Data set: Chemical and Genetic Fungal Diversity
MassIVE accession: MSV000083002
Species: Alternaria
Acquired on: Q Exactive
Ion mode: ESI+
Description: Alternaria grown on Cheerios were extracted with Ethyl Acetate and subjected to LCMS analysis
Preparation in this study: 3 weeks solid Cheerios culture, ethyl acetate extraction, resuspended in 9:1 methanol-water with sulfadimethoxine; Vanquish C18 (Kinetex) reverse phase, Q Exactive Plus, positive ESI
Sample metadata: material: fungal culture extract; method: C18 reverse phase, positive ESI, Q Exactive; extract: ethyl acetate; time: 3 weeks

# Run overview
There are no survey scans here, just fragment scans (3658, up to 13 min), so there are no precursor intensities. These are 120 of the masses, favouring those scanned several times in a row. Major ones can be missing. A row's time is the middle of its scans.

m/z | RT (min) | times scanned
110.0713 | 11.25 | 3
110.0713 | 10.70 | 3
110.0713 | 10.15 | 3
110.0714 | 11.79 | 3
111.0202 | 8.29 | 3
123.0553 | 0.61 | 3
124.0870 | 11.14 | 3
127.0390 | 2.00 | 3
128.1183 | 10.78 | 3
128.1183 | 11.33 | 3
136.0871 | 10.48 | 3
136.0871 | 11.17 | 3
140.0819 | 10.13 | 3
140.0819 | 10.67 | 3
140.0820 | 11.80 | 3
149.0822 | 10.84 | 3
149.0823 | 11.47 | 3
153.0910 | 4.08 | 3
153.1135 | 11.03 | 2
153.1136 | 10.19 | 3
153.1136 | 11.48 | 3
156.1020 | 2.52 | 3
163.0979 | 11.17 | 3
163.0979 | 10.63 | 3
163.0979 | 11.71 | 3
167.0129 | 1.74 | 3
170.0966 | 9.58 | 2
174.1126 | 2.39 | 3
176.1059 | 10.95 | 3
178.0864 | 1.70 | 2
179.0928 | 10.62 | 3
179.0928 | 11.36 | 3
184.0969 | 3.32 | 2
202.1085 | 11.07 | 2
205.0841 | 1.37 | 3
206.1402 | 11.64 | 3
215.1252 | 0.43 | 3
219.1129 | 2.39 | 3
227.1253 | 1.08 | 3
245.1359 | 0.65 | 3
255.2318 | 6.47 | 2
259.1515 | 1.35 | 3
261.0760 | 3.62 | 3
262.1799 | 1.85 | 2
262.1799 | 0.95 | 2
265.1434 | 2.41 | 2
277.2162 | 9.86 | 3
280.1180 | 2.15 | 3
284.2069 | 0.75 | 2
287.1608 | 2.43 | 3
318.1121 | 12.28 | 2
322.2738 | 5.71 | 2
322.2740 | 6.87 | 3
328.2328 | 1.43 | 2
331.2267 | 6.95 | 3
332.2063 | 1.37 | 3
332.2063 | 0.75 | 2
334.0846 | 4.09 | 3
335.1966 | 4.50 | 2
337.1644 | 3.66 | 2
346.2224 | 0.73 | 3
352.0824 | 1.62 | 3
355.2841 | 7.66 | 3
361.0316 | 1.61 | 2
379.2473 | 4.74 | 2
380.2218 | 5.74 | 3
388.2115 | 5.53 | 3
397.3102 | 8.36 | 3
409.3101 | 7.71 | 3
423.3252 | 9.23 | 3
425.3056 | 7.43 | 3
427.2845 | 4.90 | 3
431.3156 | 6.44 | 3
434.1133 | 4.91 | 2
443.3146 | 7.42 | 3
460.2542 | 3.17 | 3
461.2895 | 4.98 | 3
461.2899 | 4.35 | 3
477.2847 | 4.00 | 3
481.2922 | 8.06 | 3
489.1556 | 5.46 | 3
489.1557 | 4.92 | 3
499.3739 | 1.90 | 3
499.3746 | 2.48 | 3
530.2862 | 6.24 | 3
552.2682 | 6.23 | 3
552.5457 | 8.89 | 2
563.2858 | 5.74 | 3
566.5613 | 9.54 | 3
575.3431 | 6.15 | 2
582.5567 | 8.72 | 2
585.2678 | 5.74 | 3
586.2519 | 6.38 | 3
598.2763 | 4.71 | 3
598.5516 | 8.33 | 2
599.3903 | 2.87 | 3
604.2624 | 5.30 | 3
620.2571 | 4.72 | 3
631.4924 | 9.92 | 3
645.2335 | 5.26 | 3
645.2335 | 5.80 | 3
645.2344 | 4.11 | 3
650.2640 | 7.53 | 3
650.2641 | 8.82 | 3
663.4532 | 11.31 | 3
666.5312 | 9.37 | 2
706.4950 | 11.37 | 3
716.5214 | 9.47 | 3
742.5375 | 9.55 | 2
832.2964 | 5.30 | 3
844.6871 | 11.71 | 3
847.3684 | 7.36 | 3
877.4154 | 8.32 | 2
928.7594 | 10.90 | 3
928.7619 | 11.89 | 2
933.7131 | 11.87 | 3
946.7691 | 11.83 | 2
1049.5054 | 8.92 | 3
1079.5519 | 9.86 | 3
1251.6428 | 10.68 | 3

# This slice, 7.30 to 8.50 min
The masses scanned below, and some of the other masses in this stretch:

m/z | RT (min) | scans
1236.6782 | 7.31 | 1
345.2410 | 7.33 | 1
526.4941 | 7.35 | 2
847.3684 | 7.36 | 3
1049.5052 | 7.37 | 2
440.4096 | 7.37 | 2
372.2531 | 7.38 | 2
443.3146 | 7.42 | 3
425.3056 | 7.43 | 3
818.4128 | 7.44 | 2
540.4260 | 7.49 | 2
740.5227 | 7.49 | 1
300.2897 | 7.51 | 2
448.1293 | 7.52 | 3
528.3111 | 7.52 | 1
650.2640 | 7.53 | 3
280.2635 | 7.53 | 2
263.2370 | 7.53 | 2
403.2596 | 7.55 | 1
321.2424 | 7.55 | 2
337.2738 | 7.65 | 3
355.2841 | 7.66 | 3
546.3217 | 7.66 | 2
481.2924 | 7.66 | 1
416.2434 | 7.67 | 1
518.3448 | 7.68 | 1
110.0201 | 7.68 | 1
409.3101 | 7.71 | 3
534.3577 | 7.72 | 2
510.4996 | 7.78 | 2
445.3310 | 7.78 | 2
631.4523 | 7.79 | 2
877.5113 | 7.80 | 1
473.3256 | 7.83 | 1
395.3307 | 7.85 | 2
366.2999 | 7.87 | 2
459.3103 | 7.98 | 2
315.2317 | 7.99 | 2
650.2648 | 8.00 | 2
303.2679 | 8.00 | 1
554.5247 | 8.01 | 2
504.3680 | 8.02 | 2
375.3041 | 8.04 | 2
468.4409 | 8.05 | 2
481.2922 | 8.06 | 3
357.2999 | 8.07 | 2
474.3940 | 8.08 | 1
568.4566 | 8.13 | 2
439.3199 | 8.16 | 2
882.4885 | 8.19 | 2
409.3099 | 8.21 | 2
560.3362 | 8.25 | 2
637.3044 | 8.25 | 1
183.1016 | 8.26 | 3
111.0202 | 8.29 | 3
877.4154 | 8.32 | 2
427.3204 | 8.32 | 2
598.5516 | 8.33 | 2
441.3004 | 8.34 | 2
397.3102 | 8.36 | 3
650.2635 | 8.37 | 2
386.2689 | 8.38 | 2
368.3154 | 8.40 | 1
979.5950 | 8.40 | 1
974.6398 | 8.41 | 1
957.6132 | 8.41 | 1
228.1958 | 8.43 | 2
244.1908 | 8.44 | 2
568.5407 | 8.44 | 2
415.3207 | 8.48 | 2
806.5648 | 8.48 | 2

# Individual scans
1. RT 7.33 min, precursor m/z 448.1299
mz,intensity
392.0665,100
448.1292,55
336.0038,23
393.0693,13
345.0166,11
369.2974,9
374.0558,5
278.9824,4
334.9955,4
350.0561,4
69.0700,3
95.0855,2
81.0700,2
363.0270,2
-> Reads as metal adduct ion.

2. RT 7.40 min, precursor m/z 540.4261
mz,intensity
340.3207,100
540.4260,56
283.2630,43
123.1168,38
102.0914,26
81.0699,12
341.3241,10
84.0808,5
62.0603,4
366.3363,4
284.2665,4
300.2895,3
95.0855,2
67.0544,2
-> Ion formula C31H58NO6+; adduct and structure open. Class: Fatty Acyls.
Peak formulas, by exact mass: 540.4260 C31H58NO6+ (precursor); 366.3363 C23H44NO2+; 340.3207 C21H42NO2+; 283.2630 C18H35O2+; 123.1168 C9H15+; 102.0914 C5H12NO+; 84.0808 C5H10N+; 81.0699 C6H9+; 62.0603 C2H8NO+

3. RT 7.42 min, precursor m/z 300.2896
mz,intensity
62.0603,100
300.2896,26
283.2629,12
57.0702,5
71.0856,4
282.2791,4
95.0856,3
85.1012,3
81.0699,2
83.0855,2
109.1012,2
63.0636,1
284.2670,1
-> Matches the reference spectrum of Palmitoylethanolamide. Formula C18H37NO2, ion [M+H]+, structure CCCCCCCCCCCCCCCC(=O)NCCO. Chain isomers are possible.
Peak formulas, by exact mass: 300.2896 C18H38NO2+ (precursor); 283.2629 C18H35O2+ (loss of NH3); 282.2791 C18H36NO+ (loss of H2O); 109.1012 C8H13+; 95.0856 C7H11+; 85.1012 C6H13+; 83.0855 C6H11+; 81.0699 C6H9+; 71.0856 C5H11+; 62.0603 C2H8NO+; 57.0702 C4H9+

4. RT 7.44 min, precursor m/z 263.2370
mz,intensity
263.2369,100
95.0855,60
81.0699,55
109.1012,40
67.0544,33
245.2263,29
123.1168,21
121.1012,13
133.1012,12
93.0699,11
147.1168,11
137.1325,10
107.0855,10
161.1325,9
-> Ion formula C18H31O+; adduct and structure open. Class: Fatty Acyls. May be an in-source fragment.
Peak formulas, by exact mass: 263.2369 C18H31O+ (precursor); 245.2263 C18H29+ (loss of H2O); 161.1325 C12H17+; 147.1168 C11H15+; 137.1325 C10H17+; 133.1012 C10H13+; 123.1168 C9H15+; 121.1012 C9H13+; 109.1012 C8H13+; 107.0855 C8H11+; 95.0855 C7H11+; 93.0699 C7H9+; 81.0699 C6H9+; 67.0544 C5H7+

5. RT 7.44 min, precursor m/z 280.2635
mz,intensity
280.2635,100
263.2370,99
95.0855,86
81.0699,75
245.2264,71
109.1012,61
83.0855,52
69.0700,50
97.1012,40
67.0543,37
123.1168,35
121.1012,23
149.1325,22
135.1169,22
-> A weak lead: FA 18:2 amide, C18H33NO, [M+H]+.
Peak formulas, by exact mass: 280.2635 C18H34NO+ (precursor); 263.2370 C18H31O+ (loss of NH3); 245.2264 C18H29+ (loss of H2O + NH3); 149.1325 C11H17+; 135.1169 C10H15+; 123.1168 C9H15+; 121.1012 C9H13+; 109.1012 C8H13+; 97.1012 C7H13+; 95.0855 C7H11+; 83.0855 C6H11+; 81.0699 C6H9+; 69.0700 C5H9+; 67.0543 C5H7+

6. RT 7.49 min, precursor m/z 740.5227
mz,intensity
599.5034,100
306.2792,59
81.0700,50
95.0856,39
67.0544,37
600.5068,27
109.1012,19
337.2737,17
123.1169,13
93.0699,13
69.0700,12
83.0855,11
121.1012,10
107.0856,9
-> [M+H]+ of PE 36:4, C41H74NO8P (rule-based lipid annotation).
Peak formulas, by exact mass: 599.5034 C39H67O4+; 337.2737 C21H37O3+; 306.2792 C20H36NO+; 123.1169 C9H15+; 121.1012 C9H13+; 109.1012 C8H13+; 107.0856 C8H11+; 95.0856 C7H11+; 93.0699 C7H9+; 83.0855 C6H11+; 81.0700 C6H9+; 69.0700 C5H9+; 67.0544 C5H7+

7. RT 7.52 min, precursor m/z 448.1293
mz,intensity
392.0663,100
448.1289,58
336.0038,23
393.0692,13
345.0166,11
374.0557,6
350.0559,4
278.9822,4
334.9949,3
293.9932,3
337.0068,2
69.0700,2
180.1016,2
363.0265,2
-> Reads as metal adduct ion.

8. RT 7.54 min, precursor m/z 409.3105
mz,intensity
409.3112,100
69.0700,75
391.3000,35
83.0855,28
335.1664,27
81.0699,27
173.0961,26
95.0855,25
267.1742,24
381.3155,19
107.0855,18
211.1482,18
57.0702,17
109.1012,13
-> Best ion formula, uncertain: C28H41O2+.
Peak formulas, by exact mass: 409.3112 C28H41O2+ (precursor); 391.3000 C28H39O+ (loss of H2O); 381.3155 C27H41O+ (loss of CO); 267.1742 C19H23O+; 211.1482 C16H19+; 173.0961 C12H13O+; 109.1012 C8H13+; 107.0855 C8H11+; 95.0855 C7H11+; 83.0855 C6H11+; 81.0699 C6H9+; 69.0700 C5H9+; 57.0702 C4H9+

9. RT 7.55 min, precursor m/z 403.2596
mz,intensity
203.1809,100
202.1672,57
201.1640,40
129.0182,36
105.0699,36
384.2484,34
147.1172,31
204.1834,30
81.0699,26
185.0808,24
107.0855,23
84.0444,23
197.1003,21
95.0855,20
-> Best ion formula, uncertain: C23H35N2O4+. This ion alone may not settle the call.
Peak formulas, by exact mass: 201.1640 C15H21+; 185.0808 C9H13O4+; 147.1172 C11H15+; 129.0182 C5H5O4+; 107.0855 C8H11+; 105.0699 C8H9+; 95.0855 C7H11+; 84.0444 C4H6NO+; 81.0699 C6H9+

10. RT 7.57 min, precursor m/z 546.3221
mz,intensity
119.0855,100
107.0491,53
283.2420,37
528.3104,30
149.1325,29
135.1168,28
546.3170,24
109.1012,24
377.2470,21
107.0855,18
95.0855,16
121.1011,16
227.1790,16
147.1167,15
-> C34H44NO5+; most likely C34H43NO5 as [M+H]+. No structure assigned.
Peak formulas, by exact mass: 546.3170 C34H44NO5+ (precursor); 528.3104 C34H42NO4+ (loss of H2O); 377.2470 C26H33O2+; 283.2420 C21H31+; 227.1790 C17H23+; 149.1325 C11H17+; 147.1167 C11H15+; 135.1168 C10H15+; 121.1011 C9H13+; 119.0855 C9H11+; 109.1012 C8H13+; 107.0855 C8H11+; 107.0491 C7H7O+; 95.0855 C7H11+

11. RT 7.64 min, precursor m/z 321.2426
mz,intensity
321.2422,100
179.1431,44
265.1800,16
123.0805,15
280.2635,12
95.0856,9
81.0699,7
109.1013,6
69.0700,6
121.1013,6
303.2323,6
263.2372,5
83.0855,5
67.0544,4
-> A weak lead: FA 20:4;O, C20H32O3, [M+H]+.
Peak formulas, by exact mass: 321.2422 C20H33O3+ (precursor); 303.2323 C20H31O2+ (loss of H2O); 265.1800 C16H25O3+ (loss of C4H8); 263.2372 C18H31O+ (loss of C2H2O2); 179.1431 C12H19O+; 123.0805 C8H11O+; 121.1013 C9H13+; 109.1013 C8H13+; 95.0856 C7H11+; 83.0855 C6H11+; 81.0699 C6H9+; 69.0700 C5H9+; 67.0544 C5H7+

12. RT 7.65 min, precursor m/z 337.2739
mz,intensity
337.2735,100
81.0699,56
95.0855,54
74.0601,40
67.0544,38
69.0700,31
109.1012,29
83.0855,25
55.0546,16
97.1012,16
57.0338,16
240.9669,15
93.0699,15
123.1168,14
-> A weak lead: MG 18:2, C21H38O4, [M+H-H2O]+.
Peak formulas, by exact mass: 337.2735 C21H37O3+ (precursor); 123.1168 C9H15+; 109.1012 C8H13+; 97.1012 C7H13+; 95.0855 C7H11+; 93.0699 C7H9+; 83.0855 C6H11+; 81.0699 C6H9+; 69.0700 C5H9+; 67.0544 C5H7+; 57.0338 C3H5O+; 55.0546 C4H7+

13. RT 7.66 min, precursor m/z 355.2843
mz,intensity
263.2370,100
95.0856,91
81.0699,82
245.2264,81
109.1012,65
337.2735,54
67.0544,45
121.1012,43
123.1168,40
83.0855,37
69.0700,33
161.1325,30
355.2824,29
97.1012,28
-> C21H39O4+; most likely C21H38O4 as [M+H]+. No structure assigned.
Peak formulas, by exact mass: 355.2824 C21H39O4+ (precursor); 337.2735 C21H37O3+ (loss of H2O); 263.2370 C18H31O+ (loss of C3H8O3); 245.2264 C18H29+; 161.1325 C12H17+; 123.1168 C9H15+; 121.1012 C9H13+; 109.1012 C8H13+; 97.1012 C7H13+; 95.0856 C7H11+; 83.0855 C6H11+; 81.0699 C6H9+; 69.0700 C5H9+; 67.0544 C5H7+

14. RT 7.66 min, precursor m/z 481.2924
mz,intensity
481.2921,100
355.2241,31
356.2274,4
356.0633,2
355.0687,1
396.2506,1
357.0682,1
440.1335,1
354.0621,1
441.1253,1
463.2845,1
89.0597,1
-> C28H42NaO5+; most likely C28H42O5 as [M+Na]+. No structure assigned. Class: Prenol lipids.
Peak formulas, by exact mass: 481.2921 C28H42NaO5+ (precursor); 355.2241 C21H32NaO3+

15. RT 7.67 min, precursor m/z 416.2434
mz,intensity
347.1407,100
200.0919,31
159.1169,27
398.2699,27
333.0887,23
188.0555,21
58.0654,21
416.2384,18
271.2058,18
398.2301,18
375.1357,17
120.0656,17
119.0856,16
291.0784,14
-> C24H34NO5+; most likely C24H33NO5 as [M+H]+. No structure assigned.
Peak formulas, by exact mass: 416.2384 C24H34NO5+ (precursor); 271.2058 C19H27O+; 200.0919 C9H14NO4+; 188.0555 C7H10NO5+; 159.1169 C12H15+; 120.0656 C4H10NO3+; 119.0856 C9H11+; 58.0654 C3H8N+

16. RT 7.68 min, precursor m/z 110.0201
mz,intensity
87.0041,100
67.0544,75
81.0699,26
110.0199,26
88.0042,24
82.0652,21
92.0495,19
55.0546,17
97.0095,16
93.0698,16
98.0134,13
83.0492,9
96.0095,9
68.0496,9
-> Reads as inorganic or metal-containing ion. This scan alone may not settle the call.

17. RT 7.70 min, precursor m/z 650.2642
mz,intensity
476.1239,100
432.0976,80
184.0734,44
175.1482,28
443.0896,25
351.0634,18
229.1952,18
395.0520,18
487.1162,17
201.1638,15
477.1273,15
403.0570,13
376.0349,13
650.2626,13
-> Unknown.

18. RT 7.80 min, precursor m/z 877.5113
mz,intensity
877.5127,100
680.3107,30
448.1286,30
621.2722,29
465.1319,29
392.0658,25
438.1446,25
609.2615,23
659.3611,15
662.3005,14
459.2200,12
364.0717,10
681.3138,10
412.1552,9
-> No annotation.

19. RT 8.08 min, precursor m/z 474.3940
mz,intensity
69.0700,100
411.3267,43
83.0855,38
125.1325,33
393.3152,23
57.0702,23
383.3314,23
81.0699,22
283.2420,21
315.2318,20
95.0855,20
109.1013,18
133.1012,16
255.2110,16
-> C30H52NO3+; most likely C30H48O3 as [M+NH4]+. No structure assigned.
Peak formulas, by exact mass: 411.3267 C28H43O2+; 393.3152 C28H41O+; 383.3314 C27H43O+ (loss of C3H9NO2); 315.2318 C21H31O2+; 283.2420 C21H31+; 255.2110 C19H27+; 133.1012 C10H13+; 125.1325 C9H17+; 109.1013 C8H13+; 95.0855 C7H11+; 83.0855 C6H11+; 81.0699 C6H9+; 69.0700 C5H9+; 57.0702 C4H9+

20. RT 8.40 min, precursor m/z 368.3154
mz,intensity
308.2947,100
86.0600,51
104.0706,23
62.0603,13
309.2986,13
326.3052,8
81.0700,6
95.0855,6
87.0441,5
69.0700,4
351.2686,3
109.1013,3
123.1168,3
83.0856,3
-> A weak lead: FA 19:1 amide of beta-alanine, C22H41NO3, [M+H]+.
Peak formulas, by exact mass: 326.3052 C20H40NO2+ (loss of C2H2O); 308.2947 C20H38NO+ (loss of C2H4O2); 104.0706 C4H10NO2+; 95.0855 C7H11+; 87.0441 C4H7O2+; 86.0600 C4H8NO+; 81.0700 C6H9+; 69.0700 C5H9+; 62.0603 C2H8NO+

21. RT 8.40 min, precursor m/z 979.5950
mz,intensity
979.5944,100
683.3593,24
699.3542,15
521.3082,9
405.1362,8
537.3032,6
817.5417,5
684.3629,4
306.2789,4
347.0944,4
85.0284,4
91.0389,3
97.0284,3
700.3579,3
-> Precursor loses C6H10O5 to 817.5417. Low-mass fragments fit 97.0284 C5H5O2+, 91.0389 C3H7O3+, 85.0284 C4H5O2+.

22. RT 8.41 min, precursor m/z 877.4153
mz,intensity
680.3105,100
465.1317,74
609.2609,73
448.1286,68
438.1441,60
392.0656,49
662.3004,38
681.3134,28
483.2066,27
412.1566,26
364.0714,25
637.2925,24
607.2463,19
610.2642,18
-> No confident match or formula.

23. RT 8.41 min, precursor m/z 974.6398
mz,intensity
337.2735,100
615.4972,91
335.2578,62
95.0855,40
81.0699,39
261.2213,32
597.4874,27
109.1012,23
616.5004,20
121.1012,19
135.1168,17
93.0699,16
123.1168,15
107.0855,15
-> Low-mass fragments fit 135.1168 C10H15+, 123.1168 C9H15+, 121.1012 C9H13+, 109.1012 C8H13+, 107.0855 C8H11+, 95.0855 C7H11+, 93.0699 C7H9+, 81.0699 C6H9+.

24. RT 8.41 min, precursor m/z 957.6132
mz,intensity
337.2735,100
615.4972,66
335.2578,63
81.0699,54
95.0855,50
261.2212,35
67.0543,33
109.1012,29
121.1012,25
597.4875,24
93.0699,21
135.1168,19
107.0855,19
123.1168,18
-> Low-mass fragments fit 135.1168 C10H15+, 123.1168 C9H15+, 121.1012 C9H13+, 109.1012 C8H13+, 107.0855 C8H11+, 95.0855 C7H11+, 93.0699 C7H9+, 81.0699 C6H9+, 67.0543 C5H7+.

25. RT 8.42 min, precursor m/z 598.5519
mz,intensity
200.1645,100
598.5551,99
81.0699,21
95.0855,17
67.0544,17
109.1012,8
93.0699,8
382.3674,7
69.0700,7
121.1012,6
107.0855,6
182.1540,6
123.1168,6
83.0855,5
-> Low-mass fragments fit 123.1168 C9H15+, 121.1012 C9H13+, 109.1012 C8H13+, 107.0855 C8H11+, 95.0855 C7H11+, 93.0699 C7H9+, 83.0855 C6H11+, 81.0699 C6H9+, 69.0700 C5H9+, 67.0544 C5H7+. Ranked ion formulas (unconfirmed): C35H72N3O4+ 0.15.

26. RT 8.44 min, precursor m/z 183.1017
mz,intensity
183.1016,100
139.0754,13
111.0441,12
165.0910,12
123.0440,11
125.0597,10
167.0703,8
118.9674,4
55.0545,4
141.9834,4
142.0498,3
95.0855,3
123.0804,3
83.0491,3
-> C10H15O3+; most likely C10H14O3 as [M+H]+. No structure assigned.
Peak formulas, by exact mass: 183.1016 C10H15O3+ (precursor); 167.0703 C9H11O3+ (loss of CH4); 165.0910 C10H13O2+ (loss of H2O); 139.0754 C8H11O2+ (loss of C2H4O); 125.0597 C7H9O2+ (loss of C3H6O); 123.0804 C8H11O+ (loss of C2H4O2); 123.0440 C7H7O2+ (loss of C3H8O); 111.0441 C6H7O2+ (loss of C4H8O); 95.0855 C7H11+ (loss of C3H4O3); 83.0491 C5H7O+; 55.0545 C4H7+

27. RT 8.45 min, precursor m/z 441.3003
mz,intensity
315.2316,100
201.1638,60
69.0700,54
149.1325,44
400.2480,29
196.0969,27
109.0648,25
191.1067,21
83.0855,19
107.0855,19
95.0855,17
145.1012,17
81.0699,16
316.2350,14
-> C28H41O4+; most likely C28H40O4 as [M+H]+. No structure assigned.
Ranked candidates for C28H40O4 [M+H]+: Jiangxienone, CC(C)C(C)C=CC(C)C1CCC2C(=CC(=O)OC3(C)CCC=CC3=O)C(=O)CCC21C, p=0.17; something else, p=0.83
Peak formulas, by exact mass: 315.2316 C21H31O2+; 201.1638 C15H21+; 191.1067 C12H15O2+; 149.1325 C11H17+; 145.1012 C11H13+; 109.0648 C7H9O+; 107.0855 C8H11+; 95.0855 C7H11+; 83.0855 C6H11+; 81.0699 C6H9+; 69.0700 C5H9+

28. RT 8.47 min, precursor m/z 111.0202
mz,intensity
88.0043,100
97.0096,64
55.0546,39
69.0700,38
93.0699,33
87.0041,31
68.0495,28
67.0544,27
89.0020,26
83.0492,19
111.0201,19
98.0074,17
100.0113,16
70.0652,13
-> Unknown.

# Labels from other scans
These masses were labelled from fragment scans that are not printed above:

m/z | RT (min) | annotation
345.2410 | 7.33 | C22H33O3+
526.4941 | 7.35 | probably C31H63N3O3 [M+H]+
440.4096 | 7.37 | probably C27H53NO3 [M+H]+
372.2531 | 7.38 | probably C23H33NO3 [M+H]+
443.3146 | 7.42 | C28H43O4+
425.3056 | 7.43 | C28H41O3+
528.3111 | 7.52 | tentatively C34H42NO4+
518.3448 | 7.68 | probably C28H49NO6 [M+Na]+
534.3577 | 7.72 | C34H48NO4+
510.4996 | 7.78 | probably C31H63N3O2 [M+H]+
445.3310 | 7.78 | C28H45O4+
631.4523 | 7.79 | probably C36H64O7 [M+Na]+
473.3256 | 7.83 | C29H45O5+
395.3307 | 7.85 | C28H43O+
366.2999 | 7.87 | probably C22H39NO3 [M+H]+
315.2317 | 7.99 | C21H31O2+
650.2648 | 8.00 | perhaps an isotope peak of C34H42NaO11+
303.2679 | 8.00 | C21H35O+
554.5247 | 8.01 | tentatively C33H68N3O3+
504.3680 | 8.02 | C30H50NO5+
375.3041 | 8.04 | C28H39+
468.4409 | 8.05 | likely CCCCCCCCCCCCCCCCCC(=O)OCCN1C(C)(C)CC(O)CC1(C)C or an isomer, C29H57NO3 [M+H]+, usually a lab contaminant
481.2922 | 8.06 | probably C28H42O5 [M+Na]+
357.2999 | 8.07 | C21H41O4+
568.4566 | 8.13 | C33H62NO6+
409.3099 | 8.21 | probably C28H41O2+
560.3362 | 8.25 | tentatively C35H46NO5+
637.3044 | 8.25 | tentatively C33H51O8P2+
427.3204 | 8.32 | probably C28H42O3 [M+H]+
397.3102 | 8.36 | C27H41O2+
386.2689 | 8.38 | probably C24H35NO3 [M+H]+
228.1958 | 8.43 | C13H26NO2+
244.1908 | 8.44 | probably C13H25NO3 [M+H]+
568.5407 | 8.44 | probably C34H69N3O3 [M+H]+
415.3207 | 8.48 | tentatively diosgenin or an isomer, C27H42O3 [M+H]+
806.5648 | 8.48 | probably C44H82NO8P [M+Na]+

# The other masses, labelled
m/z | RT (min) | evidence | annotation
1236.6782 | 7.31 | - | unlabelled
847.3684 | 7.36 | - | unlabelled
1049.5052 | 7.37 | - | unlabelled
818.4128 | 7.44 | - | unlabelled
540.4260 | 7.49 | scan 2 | C31H58NO6+
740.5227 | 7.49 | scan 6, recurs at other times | PE 36:4, C41H74NO8P [M+H]+ (perhaps background, or a peak's tail)
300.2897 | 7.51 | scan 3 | putatively Palmitoylethanolamide or an isomer, C18H37NO2 [M+H]+
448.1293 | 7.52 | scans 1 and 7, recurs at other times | probably a metal adduct ion (perhaps background, or a peak's tail)
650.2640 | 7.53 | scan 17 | unlabelled
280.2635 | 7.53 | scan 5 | tentatively FA 18:2 amide, C18H33NO [M+H]+
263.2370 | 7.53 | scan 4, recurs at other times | C18H31O+ (perhaps background, or a peak's tail)
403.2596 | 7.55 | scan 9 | tentatively C23H35N2O4+
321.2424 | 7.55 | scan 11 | tentatively FA 20:4;O, C20H32O3 [M+H]+
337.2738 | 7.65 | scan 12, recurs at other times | tentatively MG 18:2, C21H38O4 [M+H-H2O]+ (perhaps background, or a peak's tail)
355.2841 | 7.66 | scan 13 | probably C21H38O4 [M+H]+
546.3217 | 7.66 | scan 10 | probably C34H43NO5 [M+H]+
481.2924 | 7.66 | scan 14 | probably C28H42O5 [M+Na]+
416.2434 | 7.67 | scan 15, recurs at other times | probably C24H33NO5 [M+H]+ (perhaps background, or a peak's tail)
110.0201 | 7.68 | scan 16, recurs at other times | probably an inorganic or metal-containing ion (perhaps background, or a peak's tail)
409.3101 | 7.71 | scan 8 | tentatively C28H41O2+
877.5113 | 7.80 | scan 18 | unlabelled
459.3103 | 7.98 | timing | probably [M+H]+ of the molecule that gives 481.2922 (C28H42O5)
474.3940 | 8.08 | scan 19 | probably C30H48O3 [M+NH4]+
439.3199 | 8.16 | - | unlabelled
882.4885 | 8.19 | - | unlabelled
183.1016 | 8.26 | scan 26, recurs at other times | probably C10H14O3 [M+H]+ (perhaps background, or a peak's tail)
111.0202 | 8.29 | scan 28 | unlabelled
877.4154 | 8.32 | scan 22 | unlabelled
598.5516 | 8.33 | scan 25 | unlabelled
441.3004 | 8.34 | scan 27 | probably C28H40O4 [M+H]+
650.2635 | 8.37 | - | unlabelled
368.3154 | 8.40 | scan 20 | tentatively FA 19:1 amide of beta-alanine, C22H41NO3 [M+H]+
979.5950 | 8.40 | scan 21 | unlabelled
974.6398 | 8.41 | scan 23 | unlabelled
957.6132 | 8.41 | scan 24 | unlabelled

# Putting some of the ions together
- At 8.06 min, 2 masses probably come from one molecule, C28H42O5: 481.2922 [M+Na]+ and 459.3103 [M+H]+.